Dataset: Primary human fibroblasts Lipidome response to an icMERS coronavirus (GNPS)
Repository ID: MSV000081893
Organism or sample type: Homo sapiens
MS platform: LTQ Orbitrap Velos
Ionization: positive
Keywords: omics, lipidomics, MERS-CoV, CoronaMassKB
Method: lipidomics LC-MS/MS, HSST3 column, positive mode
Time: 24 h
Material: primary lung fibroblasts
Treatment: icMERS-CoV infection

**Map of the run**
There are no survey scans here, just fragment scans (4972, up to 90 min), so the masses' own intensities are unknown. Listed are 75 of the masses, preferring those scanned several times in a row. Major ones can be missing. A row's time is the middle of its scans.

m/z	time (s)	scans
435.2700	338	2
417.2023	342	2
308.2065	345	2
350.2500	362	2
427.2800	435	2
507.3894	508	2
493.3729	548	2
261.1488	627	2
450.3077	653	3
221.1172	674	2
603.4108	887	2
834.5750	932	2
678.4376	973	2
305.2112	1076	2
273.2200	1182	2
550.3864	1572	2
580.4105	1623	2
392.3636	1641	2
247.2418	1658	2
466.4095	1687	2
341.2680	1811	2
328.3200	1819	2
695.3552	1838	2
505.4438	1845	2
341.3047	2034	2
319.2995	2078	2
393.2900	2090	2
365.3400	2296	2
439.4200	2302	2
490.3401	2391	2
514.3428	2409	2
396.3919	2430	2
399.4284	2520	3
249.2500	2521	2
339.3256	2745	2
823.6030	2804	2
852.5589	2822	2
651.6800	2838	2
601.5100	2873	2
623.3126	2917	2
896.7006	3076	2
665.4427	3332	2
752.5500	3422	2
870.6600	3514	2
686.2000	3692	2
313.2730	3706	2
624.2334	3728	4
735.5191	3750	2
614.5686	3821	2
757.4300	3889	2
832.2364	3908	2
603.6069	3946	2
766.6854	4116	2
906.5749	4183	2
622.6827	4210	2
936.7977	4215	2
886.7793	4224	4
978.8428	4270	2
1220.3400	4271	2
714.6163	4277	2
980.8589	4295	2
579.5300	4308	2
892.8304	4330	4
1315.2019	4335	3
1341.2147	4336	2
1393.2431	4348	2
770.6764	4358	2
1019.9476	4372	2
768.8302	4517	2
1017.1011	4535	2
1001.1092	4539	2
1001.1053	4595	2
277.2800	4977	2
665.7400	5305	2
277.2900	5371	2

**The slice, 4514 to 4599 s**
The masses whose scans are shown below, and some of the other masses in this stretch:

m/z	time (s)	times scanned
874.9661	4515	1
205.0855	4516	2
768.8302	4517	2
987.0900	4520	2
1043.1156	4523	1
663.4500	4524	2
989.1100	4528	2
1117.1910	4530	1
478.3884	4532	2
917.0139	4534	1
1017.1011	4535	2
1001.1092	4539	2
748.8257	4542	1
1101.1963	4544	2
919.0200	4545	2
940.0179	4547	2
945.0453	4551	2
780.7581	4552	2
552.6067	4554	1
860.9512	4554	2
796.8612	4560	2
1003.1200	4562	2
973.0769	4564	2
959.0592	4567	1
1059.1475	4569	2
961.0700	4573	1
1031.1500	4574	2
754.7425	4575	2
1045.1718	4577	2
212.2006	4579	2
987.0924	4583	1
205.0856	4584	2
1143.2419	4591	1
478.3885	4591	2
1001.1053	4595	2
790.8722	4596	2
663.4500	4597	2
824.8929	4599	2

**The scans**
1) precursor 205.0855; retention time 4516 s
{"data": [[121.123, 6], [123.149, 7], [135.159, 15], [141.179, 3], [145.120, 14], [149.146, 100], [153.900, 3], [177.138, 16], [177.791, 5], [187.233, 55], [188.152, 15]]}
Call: Composition C12H13O3+; not identified further. A better scan would help confirm this. Some main peaks are unassigned, so the spectrum may be mixed.

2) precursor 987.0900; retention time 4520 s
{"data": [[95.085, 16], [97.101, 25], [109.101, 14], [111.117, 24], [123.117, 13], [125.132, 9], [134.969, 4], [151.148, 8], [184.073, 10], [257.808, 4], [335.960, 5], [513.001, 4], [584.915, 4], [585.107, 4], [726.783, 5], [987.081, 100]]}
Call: By mass alone: 125.132 C9H17+, 123.117 C9H15+, 111.117 C8H15+, 97.101 C7H13+.

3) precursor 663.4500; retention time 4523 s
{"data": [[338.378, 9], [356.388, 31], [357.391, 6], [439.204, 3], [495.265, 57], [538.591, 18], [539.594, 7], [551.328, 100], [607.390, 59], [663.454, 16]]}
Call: Neutral losses: C4H8 to 607.390. Peaks explained: 607.390 C38H56O4P+, 551.328 C34H48O4P+, 495.265 C30H40O4P+. [M+H]+ of C42H63O4P; best candidate, uncertain: Tris(2,4-di-tert-butylphenyl)phosphate, CC(C)(C)c1ccc(OP(=O)(Oc2ccc(C(C)(C)C)cc2C(C)(C)C)Oc2ccc(C(C)(C)C)cc2C(C)(C)C)c(C(C)(C)C)c1. (p = 0.65).
Chance of each structure for C42H63O4P [M+H]+: Tris(2,4-di-tert-butylphenyl)phosphate, CC(C)(C)c1ccc(OP(=O)(Oc2ccc(C(C)(C)C)cc2C(C)(C)C)Oc2ccc(C(C)(C)C)cc2C(C)(C)C)c(C(C)(C)C)c1: 0.65 | not listed: 0.35

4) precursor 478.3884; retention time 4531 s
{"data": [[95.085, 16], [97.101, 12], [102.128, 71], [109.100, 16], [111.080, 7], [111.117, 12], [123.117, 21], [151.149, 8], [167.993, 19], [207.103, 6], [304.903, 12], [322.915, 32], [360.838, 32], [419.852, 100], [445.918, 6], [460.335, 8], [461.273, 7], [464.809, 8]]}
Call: Tentative composition C29H52NO4+. A better scan would help confirm this.

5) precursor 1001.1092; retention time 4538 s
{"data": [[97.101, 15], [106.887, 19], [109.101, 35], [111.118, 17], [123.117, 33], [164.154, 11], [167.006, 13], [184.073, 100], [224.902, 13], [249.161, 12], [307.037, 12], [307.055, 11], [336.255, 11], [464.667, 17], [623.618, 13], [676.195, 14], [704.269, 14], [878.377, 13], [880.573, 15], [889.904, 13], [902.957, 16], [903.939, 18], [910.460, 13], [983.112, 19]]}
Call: By mass alone: 111.118 C8H15+, 97.101 C7H13+.

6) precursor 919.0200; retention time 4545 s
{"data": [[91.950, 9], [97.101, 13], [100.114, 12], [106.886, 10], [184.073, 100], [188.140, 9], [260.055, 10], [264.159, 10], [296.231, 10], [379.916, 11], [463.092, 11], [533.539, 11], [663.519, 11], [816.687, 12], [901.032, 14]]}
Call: By mass alone: 100.114 C6H14N+, 97.101 C7H13+.

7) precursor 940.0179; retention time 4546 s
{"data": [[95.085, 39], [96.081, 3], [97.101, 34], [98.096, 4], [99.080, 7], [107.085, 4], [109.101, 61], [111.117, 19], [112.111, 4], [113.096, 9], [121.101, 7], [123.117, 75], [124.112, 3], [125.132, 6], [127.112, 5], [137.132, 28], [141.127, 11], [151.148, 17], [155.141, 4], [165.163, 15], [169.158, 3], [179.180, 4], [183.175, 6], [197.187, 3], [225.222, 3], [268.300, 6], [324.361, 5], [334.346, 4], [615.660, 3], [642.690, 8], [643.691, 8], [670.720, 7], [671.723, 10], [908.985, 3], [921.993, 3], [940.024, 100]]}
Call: By mass alone: 125.132 C9H17+, 112.111 C7H14N+, 111.117 C8H15+, 98.096 C6H12N+, 97.101 C7H13+.

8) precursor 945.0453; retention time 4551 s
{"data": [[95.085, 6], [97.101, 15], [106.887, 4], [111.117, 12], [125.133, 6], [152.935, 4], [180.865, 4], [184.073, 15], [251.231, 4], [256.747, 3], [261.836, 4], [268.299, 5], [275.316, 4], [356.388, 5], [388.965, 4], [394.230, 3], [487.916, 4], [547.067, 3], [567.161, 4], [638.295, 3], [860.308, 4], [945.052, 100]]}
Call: By mass alone: 125.133 C9H17+, 111.117 C8H15+, 97.101 C7H13+.

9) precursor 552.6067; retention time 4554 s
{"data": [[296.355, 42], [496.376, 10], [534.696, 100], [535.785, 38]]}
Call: Reads as inorganic or metal-containing ion. A better scan would help confirm this. (p = 0.74)

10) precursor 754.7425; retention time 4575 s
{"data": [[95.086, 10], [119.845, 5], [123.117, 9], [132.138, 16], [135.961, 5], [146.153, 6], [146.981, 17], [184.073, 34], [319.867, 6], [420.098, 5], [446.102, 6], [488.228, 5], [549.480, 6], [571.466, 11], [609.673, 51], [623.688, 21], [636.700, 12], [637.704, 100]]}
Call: By mass alone: 146.153 C8H20NO+, 132.138 C7H18NO+, 123.117 C9H15+, 95.086 C7H11+.

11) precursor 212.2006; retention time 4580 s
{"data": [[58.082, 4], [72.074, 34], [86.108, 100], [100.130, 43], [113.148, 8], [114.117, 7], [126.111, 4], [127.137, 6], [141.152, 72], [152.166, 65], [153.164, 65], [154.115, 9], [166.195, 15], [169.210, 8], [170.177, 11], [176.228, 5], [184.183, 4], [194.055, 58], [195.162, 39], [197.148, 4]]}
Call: Tentative composition C13H26NO+.

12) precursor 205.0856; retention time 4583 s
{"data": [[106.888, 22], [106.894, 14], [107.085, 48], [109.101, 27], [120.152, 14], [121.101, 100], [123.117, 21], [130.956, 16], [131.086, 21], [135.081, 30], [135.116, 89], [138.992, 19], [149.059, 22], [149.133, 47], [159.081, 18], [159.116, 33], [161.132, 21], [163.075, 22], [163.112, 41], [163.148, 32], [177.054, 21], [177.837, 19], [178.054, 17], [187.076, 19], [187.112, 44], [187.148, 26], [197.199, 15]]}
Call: Neutral losses: H2O to 187.076, C2H4 to 177.054, C2H2O to 163.075, C2H2O3 to 131.086. Fragment formulas: 121.101 C9H13+, 107.085 C8H11+. Composition C12H13O3+; not identified further.

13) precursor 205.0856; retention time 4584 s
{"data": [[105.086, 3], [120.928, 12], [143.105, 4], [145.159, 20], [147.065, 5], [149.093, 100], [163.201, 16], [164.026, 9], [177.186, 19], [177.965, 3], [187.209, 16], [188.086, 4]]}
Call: Composition C12H13O3+; not identified further. A better scan would help confirm this. Some main peaks are unassigned, so the spectrum may be mixed.

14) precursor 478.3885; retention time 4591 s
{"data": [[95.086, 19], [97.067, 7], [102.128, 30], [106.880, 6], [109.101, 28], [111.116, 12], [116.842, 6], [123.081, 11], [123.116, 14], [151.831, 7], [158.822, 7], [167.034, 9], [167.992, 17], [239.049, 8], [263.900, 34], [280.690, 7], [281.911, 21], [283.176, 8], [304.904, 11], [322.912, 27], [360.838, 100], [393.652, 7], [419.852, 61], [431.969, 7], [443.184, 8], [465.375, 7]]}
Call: By mass alone: 111.116 C8H15+, 102.128 C6H16N+, 95.086 C7H11+.

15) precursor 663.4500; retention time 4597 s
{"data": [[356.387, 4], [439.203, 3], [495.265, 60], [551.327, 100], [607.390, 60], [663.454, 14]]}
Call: Neutral losses: C4H8 to 607.390. Peaks explained: 607.390 C38H56O4P+, 551.327 C34H48O4P+, 495.265 C30H40O4P+. [M+H]+ of C42H63O4P; probably Tris(2,4-di-tert-butylphenyl)phosphate, CC(C)(C)c1ccc(OP(=O)(Oc2ccc(C(C)(C)C)cc2C(C)(C)C)Oc2ccc(C(C)(C)C)cc2C(C)(C)C)c(C(C)(C)C)c1 or a near isomer. (p = 0.75). Class: Organic phosphoric acids and derivatives.
Chance of each structure for C42H63O4P [M+H]+: Tris(2,4-di-tert-butylphenyl)phosphate, CC(C)(C)c1ccc(OP(=O)(Oc2ccc(C(C)(C)C)cc2C(C)(C)C)Oc2ccc(C(C)(C)C)cc2C(C)(C)C)c(C(C)(C)C)c1: 0.49 | tris(3,5-ditert-butylphenyl) phosphate, CC(C)(C)c1cc(OP(=O)(Oc2cc(C(C)(C)C)cc(C(C)(C)C)c2)Oc2cc(C(C)(C)C)cc(C(C)(C)C)c2)cc(C(C)(C)C)c1: 0.04 | not listed: 0.47

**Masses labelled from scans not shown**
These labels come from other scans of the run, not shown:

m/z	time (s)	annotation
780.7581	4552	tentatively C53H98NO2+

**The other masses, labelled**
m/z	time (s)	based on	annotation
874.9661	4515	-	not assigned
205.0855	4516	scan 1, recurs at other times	probably C12H13O3+ (the spectrum may be mixed) (perhaps background, or a peak's tail)
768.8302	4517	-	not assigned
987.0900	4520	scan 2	not assigned
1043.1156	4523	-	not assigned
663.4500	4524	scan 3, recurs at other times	tentatively Tris(2,4-di-tert-butylphenyl)phosphate, C42H63O4P [M+H]+, usually a lab contaminant (perhaps background, or a peak's tail)
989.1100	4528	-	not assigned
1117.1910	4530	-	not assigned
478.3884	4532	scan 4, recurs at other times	tentatively C29H52NO4+ (perhaps background, or a peak's tail)
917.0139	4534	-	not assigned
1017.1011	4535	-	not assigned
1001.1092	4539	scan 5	not assigned
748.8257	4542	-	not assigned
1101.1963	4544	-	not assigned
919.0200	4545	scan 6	not assigned
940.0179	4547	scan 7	not assigned
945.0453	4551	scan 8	not assigned
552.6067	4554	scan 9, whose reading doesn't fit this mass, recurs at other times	not assigned (perhaps background, or a peak's tail)
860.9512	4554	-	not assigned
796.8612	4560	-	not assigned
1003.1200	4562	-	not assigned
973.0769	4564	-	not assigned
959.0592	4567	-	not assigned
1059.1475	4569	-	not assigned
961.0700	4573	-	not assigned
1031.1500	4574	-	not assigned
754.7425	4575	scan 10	not assigned
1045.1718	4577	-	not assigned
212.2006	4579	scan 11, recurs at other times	tentatively C13H26NO+ (perhaps background, or a peak's tail)
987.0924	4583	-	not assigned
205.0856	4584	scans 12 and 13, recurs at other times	probably C12H13O3+ (perhaps background, or a peak's tail)
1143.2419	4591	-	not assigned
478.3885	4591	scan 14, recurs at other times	not assigned (perhaps background, or a peak's tail)
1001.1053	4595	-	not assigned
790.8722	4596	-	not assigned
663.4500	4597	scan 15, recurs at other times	likely Tris(2,4-di-tert-butylphenyl)phosphate or an isomer, C42H63O4P [M+H]+, usually a lab contaminant (perhaps background, or a peak's tail)
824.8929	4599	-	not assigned